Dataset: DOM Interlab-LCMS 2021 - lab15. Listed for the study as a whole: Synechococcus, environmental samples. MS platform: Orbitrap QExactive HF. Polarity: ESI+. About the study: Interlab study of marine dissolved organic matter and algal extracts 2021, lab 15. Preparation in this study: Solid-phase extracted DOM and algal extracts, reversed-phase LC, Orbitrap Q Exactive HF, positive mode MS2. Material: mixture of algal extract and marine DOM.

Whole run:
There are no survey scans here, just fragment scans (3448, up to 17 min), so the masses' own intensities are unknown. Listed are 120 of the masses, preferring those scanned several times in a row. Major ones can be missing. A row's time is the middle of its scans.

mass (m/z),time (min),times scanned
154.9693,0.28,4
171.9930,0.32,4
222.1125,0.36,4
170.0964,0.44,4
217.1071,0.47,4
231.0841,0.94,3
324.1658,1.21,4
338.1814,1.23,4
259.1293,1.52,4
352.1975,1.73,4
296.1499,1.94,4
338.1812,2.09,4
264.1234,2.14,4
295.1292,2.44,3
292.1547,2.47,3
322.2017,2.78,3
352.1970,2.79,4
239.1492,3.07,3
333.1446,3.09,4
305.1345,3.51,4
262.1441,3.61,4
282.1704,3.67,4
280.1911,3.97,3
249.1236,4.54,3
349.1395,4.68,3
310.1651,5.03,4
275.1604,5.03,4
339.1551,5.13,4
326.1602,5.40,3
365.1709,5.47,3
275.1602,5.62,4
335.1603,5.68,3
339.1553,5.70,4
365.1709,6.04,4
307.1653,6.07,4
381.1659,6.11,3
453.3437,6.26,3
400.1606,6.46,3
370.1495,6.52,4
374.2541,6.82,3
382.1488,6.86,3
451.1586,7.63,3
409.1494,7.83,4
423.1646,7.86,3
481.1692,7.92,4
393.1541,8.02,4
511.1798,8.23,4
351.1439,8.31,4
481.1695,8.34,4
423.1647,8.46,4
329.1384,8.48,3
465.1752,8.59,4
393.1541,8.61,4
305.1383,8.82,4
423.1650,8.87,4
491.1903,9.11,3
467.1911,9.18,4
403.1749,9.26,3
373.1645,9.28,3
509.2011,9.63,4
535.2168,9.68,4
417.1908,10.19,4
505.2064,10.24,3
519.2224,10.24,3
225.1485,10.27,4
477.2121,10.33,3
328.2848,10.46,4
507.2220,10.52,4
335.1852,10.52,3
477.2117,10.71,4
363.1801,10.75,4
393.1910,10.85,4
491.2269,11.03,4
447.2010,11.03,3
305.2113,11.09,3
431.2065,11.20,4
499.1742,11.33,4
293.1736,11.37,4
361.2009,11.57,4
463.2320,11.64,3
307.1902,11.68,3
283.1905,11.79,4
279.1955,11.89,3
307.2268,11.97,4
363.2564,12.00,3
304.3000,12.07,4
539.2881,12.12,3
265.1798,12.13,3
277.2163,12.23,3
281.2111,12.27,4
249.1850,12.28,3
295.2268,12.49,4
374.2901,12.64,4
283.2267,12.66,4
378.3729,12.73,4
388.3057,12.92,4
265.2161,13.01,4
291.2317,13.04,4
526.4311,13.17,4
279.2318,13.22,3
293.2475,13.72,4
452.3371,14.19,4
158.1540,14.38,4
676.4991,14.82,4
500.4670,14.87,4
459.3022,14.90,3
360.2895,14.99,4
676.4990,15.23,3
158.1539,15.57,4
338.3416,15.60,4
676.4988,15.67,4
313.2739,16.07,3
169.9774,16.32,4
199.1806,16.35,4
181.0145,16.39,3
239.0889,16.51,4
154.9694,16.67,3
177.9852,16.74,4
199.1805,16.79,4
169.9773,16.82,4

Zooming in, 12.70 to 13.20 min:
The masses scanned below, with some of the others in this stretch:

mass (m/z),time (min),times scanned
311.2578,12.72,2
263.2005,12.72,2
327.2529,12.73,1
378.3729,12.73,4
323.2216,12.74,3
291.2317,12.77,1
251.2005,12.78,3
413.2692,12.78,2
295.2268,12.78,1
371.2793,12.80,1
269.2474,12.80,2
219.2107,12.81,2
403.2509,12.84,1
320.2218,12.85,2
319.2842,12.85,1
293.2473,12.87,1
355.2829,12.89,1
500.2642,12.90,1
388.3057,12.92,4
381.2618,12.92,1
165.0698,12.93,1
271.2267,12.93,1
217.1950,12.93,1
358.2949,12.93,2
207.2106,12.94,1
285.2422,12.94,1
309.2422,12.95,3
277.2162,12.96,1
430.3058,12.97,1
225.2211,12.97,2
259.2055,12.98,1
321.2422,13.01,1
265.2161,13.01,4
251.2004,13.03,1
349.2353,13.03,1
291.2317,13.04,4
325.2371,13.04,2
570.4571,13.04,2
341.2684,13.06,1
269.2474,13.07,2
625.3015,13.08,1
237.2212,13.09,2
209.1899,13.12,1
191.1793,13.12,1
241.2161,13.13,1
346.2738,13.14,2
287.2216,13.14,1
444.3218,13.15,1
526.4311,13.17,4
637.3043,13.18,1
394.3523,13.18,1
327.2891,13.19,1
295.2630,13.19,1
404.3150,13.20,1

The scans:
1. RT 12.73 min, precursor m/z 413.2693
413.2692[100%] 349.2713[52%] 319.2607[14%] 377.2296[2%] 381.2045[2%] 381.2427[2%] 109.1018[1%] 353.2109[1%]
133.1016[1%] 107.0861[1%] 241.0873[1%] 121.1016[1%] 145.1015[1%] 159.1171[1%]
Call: Best ion formula, uncertain: C26H37O4+. This spectrum alone may not be enough to confirm it.

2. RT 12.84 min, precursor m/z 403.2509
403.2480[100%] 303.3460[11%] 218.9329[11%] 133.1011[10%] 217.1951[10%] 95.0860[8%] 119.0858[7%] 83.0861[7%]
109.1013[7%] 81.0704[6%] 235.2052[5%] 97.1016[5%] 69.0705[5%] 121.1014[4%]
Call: Small ions: 133.1011 C10H13+, 121.1014 C9H13+, 119.0858 C9H11+, 109.1013 C8H13+, 97.1016 C7H13+, 95.0860 C7H11+, 83.0861 C6H11+, 81.0704 C6H9+, 69.0705 C5H9+. No confident formula. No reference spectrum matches.

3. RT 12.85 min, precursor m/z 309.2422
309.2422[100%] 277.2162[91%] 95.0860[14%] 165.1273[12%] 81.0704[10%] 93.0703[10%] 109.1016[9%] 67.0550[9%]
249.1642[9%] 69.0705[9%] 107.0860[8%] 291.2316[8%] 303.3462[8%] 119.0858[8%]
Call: The ion is C19H33O3+.
Peaks: 67.0550 C5H7+ | 69.0705 C5H9+ | 81.0704 C6H9+ | 93.0703 C7H9+ | 95.0860 C7H11+ | 107.0860 C8H11+ | 109.1016 C8H13+ | 119.0858 C9H11+ | 165.1273 C11H17O+ | 277.2162 C18H29O2+ (CH4O lost) | 291.2316 C19H31O2+ (H2O lost) | 309.2422 C19H33O3+ precursor

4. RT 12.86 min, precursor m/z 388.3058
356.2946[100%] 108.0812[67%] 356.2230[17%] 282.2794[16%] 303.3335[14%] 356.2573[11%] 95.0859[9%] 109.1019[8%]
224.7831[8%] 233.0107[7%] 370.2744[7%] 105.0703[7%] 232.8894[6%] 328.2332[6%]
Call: Small ions: 109.1019 C8H13+, 108.0812 C7H10N+, 105.0703 C8H9+, 95.0859 C7H11+. No confident formula. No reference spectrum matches.

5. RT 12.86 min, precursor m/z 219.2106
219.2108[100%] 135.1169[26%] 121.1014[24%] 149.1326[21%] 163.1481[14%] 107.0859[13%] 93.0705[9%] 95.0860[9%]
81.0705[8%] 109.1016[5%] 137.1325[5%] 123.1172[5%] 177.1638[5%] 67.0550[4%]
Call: The ion is C16H27+.
Peaks: 67.0550 C5H7+ | 81.0705 C6H9+ | 93.0705 C7H9+ | 95.0860 C7H11+ | 107.0859 C8H11+ | 109.1016 C8H13+ | 121.1014 C9H13+ (C7H14 lost) | 123.1172 C9H15+ (C7H12 lost) | 135.1169 C10H15+ (C6H12 lost) | 137.1325 C10H17+ (C6H10 lost) | 149.1326 C11H17+ (C5H10 lost) | 163.1481 C12H19+ (C4H8 lost) | 177.1638 C13H21+ (C3H6 lost) | 219.2108 C16H27+ precursor

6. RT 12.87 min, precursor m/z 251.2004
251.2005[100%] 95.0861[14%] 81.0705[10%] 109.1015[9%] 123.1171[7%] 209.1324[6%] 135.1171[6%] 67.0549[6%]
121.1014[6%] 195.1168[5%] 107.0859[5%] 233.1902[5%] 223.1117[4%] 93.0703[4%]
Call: The ion is C16H27O2+. Class: Fatty Acyls.
Peaks: 67.0549 C5H7+ | 81.0705 C6H9+ | 93.0703 C7H9+ | 95.0861 C7H11+ | 107.0859 C8H11+ | 109.1015 C8H13+ | 121.1014 C9H13+ | 123.1171 C9H15+ | 135.1171 C10H15+ | 233.1902 C16H25O+ (H2O lost) | 251.2005 C16H27O2+ precursor

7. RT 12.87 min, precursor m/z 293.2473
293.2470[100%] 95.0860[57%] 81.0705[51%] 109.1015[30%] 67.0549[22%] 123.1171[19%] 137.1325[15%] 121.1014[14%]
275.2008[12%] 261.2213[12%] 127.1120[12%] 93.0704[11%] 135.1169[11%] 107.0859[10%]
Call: A weak lead: FA 18:3 methyl ester, C19H32O2, [M+H]+.
Peaks: 67.0549 C5H7+ | 81.0705 C6H9+ | 93.0704 C7H9+ | 95.0860 C7H11+ | 107.0859 C8H11+ | 109.1015 C8H13+ | 121.1014 C9H13+ | 123.1171 C9H15+ | 127.1120 C8H15O+ | 135.1169 C10H15+ | 137.1325 C10H17+ | 261.2213 C18H29O+ (CH4O lost) | 293.2470 C19H33O2+ precursor

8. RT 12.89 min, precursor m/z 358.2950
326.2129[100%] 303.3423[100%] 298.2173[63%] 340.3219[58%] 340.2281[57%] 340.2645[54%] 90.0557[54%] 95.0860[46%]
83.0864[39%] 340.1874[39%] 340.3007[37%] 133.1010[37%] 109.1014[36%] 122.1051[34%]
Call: The ion is C20H40NO4+. A better scan would help confirm this.

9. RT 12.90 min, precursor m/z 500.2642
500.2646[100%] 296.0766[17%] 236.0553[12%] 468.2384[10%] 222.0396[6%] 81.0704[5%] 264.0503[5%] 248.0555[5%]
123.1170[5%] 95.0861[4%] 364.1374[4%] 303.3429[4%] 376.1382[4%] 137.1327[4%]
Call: Likely formula C28H37NO7 ([M+H]+, ion C28H38NO7+).
Peaks: 81.0704 C6H9+ | 95.0861 C7H11+ | 123.1170 C9H15+ | 137.1327 C10H17+ | 222.0396 C10H8NO5+ | 236.0553 C11H10NO5+ | 248.0555 C12H10NO5+ | 264.0503 C12H10NO6+ | 296.0766 C13H14NO7+ | 468.2384 C27H34NO6+ (CH4O lost) | 500.2646 C28H38NO7+ precursor

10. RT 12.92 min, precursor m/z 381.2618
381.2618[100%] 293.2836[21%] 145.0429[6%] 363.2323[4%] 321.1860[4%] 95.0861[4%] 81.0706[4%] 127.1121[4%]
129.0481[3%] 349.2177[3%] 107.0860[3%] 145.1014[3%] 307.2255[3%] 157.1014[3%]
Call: Small ions: 157.1014 C12H13+, 145.1014 C11H13+, 127.1121 C8H15O+, 107.0860 C8H11+, 95.0861 C7H11+, 81.0706 C6H9+. No confident formula. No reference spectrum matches.

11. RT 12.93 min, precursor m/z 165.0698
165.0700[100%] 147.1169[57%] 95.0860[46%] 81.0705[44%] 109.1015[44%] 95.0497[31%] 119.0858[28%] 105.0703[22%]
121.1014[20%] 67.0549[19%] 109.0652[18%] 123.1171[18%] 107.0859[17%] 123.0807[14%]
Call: No confident formula. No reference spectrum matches.

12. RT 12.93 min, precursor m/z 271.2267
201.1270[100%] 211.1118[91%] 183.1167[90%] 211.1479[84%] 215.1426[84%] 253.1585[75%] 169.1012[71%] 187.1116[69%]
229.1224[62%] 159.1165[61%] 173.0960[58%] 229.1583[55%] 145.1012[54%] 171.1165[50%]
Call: Best ion formula, uncertain: C16H31O3+. This spectrum alone may not be enough to confirm it.

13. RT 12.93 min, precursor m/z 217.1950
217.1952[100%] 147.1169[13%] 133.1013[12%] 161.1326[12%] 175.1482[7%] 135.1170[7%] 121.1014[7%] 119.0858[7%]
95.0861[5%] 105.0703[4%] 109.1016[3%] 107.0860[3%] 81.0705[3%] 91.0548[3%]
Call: The ion is C16H25+.
Peaks: 81.0705 C6H9+ | 91.0548 C7H7+ | 95.0861 C7H11+ | 105.0703 C8H9+ | 107.0860 C8H11+ | 109.1016 C8H13+ | 119.0858 C9H11+ (C7H14 lost) | 121.1014 C9H13+ (C7H12 lost) | 133.1013 C10H13+ (C6H12 lost) | 135.1170 C10H15+ (C6H10 lost) | 147.1169 C11H15+ (C5H10 lost) | 161.1326 C12H17+ (C4H8 lost) | 175.1482 C13H19+ (C3H6 lost) | 217.1952 C16H25+ precursor

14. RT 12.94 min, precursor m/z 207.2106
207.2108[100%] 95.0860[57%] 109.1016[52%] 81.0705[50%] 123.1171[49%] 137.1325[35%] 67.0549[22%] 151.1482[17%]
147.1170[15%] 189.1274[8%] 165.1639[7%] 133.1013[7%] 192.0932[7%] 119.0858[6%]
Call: The ion is C15H27+.
Peaks: 67.0549 C5H7+ | 81.0705 C6H9+ | 95.0860 C7H11+ | 109.1016 C8H13+ (C7H14 lost) | 123.1171 C9H15+ (C6H12 lost) | 137.1325 C10H17+ (C5H10 lost) | 151.1482 C11H19+ (C4H8 lost) | 165.1639 C12H21+ (C3H6 lost) | 207.2108 C15H27+ precursor

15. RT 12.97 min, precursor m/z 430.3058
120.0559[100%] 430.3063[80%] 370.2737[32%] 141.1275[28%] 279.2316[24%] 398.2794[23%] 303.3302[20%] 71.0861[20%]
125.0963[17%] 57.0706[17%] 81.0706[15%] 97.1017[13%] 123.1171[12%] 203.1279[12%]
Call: Likely formula C25H39N3O3 ([M+H]+, ion C25H40N3O3+).
Peaks: 57.0706 C4H9+ | 71.0861 C5H11+ | 81.0706 C6H9+ | 97.1017 C7H13+ | 120.0559 C6H6N3+ | 123.1171 C9H15+ | 125.0963 C8H13O+ | 141.1275 C9H17O+ | 279.2316 C18H31O2+ | 370.2737 C24H36NO2+ (CH4N2O lost) | 398.2794 C24H36N3O2+ (CH4O lost) | 430.3063 C25H40N3O3+ precursor

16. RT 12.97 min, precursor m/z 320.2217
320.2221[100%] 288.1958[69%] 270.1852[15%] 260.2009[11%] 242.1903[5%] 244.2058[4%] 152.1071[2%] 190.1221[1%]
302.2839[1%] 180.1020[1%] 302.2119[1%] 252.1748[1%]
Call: Likely formula C19H29NO3 ([M+H]+, ion C19H30NO3+).
Peaks: 242.1903 C17H24N+ (C2H6O3 lost) | 244.2058 C17H26N+ (C2H4O3 lost) | 260.2009 C17H26NO+ (C2H4O2 lost) | 270.1852 C18H24NO+ | 288.1958 C18H26NO2+ (CH4O lost) | 320.2221 C19H30NO3+ precursor

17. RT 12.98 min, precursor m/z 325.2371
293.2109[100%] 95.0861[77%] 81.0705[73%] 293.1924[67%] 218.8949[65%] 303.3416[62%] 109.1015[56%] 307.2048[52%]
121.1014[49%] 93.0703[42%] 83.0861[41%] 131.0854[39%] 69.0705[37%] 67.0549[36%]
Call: The ion is C19H33O4+.
Peaks: 67.0549 C5H7+ | 69.0705 C5H9+ | 81.0705 C6H9+ | 83.0861 C6H11+ | 93.0703 C7H9+ | 95.0861 C7H11+ | 109.1015 C8H13+ | 121.1014 C9H13+ | 131.0854 C10H11+ | 293.2109 C18H29O3+ (CH4O lost)

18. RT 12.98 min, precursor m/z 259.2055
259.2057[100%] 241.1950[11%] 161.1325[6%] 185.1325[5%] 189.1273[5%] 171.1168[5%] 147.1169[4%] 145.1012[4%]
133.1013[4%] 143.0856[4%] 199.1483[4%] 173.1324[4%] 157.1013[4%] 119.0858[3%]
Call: The ion is C18H27O+.
Peaks: 119.0858 C9H11+ | 133.1013 C10H13+ | 143.0856 C11H11+ | 145.1012 C11H13+ | 147.1169 C11H15+ | 157.1013 C12H13+ | 161.1325 C12H17+ (C6H10O lost) | 171.1168 C13H15+ (C5H12O lost) | 173.1324 C13H17+ (C5H10O lost) | 185.1325 C14H17+ (C4H10O lost) | 189.1273 C13H17O+ (C5H10 lost) | 199.1483 C15H19+ (C3H8O lost) | 241.1950 C18H25+ (H2O lost) | 259.2057 C18H27O+ precursor

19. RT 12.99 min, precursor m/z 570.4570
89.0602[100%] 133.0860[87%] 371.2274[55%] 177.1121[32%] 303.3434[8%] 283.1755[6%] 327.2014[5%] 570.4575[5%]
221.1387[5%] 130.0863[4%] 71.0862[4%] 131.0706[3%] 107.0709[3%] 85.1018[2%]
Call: Likely formula C29H60O9 ([M+NH4]+, ion C29H64NO9+). Class: Organooxygen compounds.
Peaks: 89.0602 C4H9O2+ | 133.0860 C6H13O3+ | 177.1121 C8H17O4+ | 221.1387 C10H21O5+ | 283.1755 C12H27O7+ | 327.2014 C14H31O8+ | 371.2274 C16H35O9+ | 570.4575 C29H64NO9+ precursor
Possible structures for C29H60O9 [M+NH4]+ (probability): CCCCCCCCCCCC(C)OCCOCCOCCOCCOCCOCCOCCOCCO (26%) | CCCCCCCCCCCCCOCCOCCOCCOCCOCCOCCOCCOCCO (14%) | CCCCCCCCCCC(CC)OCCOCCOCCOCCOCCOCCOCCOCCO (in silico) (4%) | CCCCCCC(CCCCCC)OCCOCCOCCOCCOCCOCCOCCOCCO (in silico) (3%) | something else (53%)

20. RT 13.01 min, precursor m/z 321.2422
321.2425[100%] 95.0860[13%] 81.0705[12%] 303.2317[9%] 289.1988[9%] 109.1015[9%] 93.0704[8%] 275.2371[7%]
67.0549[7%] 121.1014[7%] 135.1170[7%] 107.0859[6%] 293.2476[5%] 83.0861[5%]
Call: The ion is C20H33O3+.
Peaks: 67.0549 C5H7+ | 81.0705 C6H9+ | 83.0861 C6H11+ | 93.0704 C7H9+ | 95.0860 C7H11+ | 107.0859 C8H11+ | 109.1015 C8H13+ | 121.1014 C9H13+ | 135.1170 C10H15+ | 275.2371 C19H31O+ (CH2O2 lost) | 293.2476 C19H33O2+ (CO lost) | 303.2317 C20H31O2+ (H2O lost) | 321.2425 C20H33O3+ precursor

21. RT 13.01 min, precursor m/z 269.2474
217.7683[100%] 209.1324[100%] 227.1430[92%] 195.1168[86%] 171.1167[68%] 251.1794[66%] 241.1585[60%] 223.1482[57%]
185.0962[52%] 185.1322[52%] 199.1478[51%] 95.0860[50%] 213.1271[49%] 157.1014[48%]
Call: Best ion formula, uncertain: C17H33O2+. This spectrum alone may not be enough to confirm it.

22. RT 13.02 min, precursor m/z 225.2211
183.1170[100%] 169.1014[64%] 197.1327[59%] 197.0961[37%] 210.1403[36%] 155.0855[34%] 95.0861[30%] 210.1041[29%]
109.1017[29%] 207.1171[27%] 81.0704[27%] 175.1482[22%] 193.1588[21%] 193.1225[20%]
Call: The ion is C15H29O+. Another ion of the same compound would help confirm this.

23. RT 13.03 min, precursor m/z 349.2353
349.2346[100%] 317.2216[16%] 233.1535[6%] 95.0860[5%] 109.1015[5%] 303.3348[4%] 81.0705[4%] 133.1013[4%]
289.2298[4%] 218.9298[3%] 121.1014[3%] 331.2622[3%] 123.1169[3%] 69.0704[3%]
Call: Small ions: 133.1013 C10H13+, 123.1169 C9H15+, 121.1014 C9H13+, 109.1015 C8H13+, 95.0860 C7H11+, 81.0705 C6H9+, 69.0704 C5H9+. No confident formula. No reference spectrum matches.

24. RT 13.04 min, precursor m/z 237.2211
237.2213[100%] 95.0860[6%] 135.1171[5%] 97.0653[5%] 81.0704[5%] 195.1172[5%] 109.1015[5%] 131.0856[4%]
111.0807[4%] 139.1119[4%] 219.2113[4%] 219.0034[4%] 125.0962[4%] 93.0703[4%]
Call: The ion is C16H29O+.
Peaks: 81.0704 C6H9+ | 93.0703 C7H9+ | 95.0860 C7H11+ | 97.0653 C6H9O+ | 109.1015 C8H13+ | 111.0807 C7H11O+ | 125.0962 C8H13O+ | 135.1171 C10H15+ | 139.1119 C9H15O+ (C7H14 lost) | 219.2113 C16H27+ (H2O lost) | 237.2213 C16H29O+ precursor

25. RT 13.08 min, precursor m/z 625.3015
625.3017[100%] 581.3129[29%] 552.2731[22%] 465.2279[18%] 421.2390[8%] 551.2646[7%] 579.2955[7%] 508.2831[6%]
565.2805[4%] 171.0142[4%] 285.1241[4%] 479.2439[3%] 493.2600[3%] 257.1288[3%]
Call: Likely formula C36H40N4O6 ([M+H]+, ion C36H41N4O6+).
Peaks: 257.1288 C15H17N2O2+ | 285.1241 C16H17N2O3+ | 551.2646 C33H35N4O4+ (C3H6O2 lost) | 552.2731 C33H36N4O4+• | 565.2805 C34H37N4O4+ (C2H4O2 lost) | 579.2955 C35H39N4O4+ (CH2O2 lost) | 581.3129 C35H41N4O4+ (CO2 lost) | 625.3017 C36H41N4O6+ precursor
Possible structures for C36H40N4O6 [M+H]+ (probability): C=Cc1c(C)c2cc3nc(c(CC(=O)OC)c4nc(cc5[nH]c(cc1[nH]2)c(C)c5CC)C(C)=C4C(=O)O)C(CCC(=O)OC)C3C (22%) | something else (78%)

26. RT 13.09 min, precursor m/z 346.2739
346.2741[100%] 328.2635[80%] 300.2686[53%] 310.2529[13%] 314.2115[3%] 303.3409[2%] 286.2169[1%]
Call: The ion is C22H36NO2+.
Peaks: 300.2686 C21H34N+ (CH2O2 lost) | 310.2529 C22H32N+ (2 H2O lost) | 328.2635 C22H34NO+ (H2O lost) | 346.2741 C22H36NO2+ precursor

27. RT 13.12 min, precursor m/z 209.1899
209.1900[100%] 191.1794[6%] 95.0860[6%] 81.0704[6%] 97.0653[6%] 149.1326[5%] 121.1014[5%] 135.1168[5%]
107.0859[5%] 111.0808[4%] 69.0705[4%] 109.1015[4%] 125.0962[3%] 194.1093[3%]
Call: The ion is C14H25O+. Class: Fatty Acyls.
Peaks: 69.0705 C5H9+ | 81.0704 C6H9+ | 95.0860 C7H11+ | 97.0653 C6H9O+ | 107.0859 C8H11+ | 109.1015 C8H13+ | 111.0808 C7H11O+ (C7H14 lost) | 121.1014 C9H13+ (C5H12O lost) | 125.0962 C8H13O+ (C6H12 lost) | 135.1168 C10H15+ (C4H10O lost) | 149.1326 C11H17+ (C3H8O lost) | 191.1794 C14H23+ (H2O lost) | 209.1900 C14H25O+ precursor

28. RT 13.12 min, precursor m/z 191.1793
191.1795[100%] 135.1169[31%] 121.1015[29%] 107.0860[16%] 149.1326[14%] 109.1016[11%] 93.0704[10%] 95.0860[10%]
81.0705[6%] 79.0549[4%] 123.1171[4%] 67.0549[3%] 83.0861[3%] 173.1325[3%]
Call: The ion is C14H23+.
Peaks: 67.0549 C5H7+ | 79.0549 C6H7+ | 81.0705 C6H9+ | 83.0861 C6H11+ | 93.0704 C7H9+ (C7H14 lost) | 95.0860 C7H11+ (C7H12 lost) | 107.0860 C8H11+ (C6H12 lost) | 109.1016 C8H13+ (C6H10 lost) | 121.1015 C9H13+ (C5H10 lost) | 123.1171 C9H15+ (C5H8 lost) | 135.1169 C10H15+ (C4H8 lost) | 149.1326 C11H17+ (C3H6 lost) | 191.1795 C14H23+ precursor

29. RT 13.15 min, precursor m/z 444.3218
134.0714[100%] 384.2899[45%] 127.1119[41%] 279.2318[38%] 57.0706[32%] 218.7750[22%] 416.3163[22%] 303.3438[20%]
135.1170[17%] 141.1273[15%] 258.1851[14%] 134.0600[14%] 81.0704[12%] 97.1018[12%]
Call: Small ions: 135.1170 C10H15+, 134.0714 C7H8N3+, 127.1119 C8H15O+, 97.1018 C7H13+, 81.0704 C6H9+, 57.0706 C4H9+. Formula candidates: C26H42N3O3+ 0.43. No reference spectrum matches.

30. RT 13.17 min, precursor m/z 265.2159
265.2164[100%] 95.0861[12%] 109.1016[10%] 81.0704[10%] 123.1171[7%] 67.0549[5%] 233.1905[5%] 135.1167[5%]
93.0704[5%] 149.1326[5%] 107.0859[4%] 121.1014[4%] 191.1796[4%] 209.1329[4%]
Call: The ion is C17H29O2+.
Peaks: 67.0549 C5H7+ | 81.0704 C6H9+ | 93.0704 C7H9+ | 95.0861 C7H11+ | 107.0859 C8H11+ | 109.1016 C8H13+ | 121.1014 C9H13+ | 123.1171 C9H15+ | 135.1167 C10H15+ | 149.1326 C11H17+ | 191.1796 C14H23+ (C3H6O2 lost) | 233.1905 C16H25O+ (CH4O lost) | 265.2164 C17H29O2+ precursor

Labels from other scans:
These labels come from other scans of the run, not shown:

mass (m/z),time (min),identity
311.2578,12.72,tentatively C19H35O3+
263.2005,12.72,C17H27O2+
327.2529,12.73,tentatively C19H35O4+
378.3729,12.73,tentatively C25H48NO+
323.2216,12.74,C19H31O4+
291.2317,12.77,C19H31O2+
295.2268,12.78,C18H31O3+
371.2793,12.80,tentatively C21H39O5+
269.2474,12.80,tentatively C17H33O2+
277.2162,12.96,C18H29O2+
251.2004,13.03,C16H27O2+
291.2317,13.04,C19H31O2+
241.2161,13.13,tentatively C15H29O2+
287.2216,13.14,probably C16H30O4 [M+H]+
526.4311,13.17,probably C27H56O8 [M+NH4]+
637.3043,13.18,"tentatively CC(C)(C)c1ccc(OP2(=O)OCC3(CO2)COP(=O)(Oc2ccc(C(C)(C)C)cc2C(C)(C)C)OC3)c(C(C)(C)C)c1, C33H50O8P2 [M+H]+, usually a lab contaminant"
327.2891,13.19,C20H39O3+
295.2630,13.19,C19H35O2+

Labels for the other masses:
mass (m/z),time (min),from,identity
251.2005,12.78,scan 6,C16H27O2+
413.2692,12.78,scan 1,tentatively C26H37O4+
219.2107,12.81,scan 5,C16H27+
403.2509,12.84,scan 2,not assigned
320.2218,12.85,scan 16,probably C19H29NO3 [M+H]+
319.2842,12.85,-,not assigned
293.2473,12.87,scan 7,"tentatively FA 18:3 methyl ester, C19H32O2 [M+H]+"
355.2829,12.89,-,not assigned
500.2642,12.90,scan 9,probably C28H37NO7 [M+H]+
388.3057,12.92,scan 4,not assigned
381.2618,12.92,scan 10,not assigned
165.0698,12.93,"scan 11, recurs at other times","not assigned (perhaps background, or a peak's tail)"
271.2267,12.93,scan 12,tentatively C16H31O3+
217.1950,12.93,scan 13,C16H25+
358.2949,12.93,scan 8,probably C20H40NO4+
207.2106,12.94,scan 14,C15H27+
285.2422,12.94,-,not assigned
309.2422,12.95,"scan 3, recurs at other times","C19H33O3+ (perhaps background, or a peak's tail)"
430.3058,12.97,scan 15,probably C25H39N3O3 [M+H]+
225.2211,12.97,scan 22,probably C15H29O+
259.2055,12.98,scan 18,C18H27O+
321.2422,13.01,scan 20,C20H33O3+
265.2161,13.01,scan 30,C17H29O2+
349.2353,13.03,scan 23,not assigned
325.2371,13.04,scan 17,C19H33O4+
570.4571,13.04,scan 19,probably C29H60O9 [M+NH4]+
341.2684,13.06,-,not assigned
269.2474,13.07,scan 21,tentatively C17H33O2+
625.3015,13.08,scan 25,probably C36H40N4O6 [M+H]+
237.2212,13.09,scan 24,C16H29O+
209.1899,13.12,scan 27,C14H25O+
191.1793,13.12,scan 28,C14H23+
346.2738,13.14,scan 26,C22H36NO2+
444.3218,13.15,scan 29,not assigned
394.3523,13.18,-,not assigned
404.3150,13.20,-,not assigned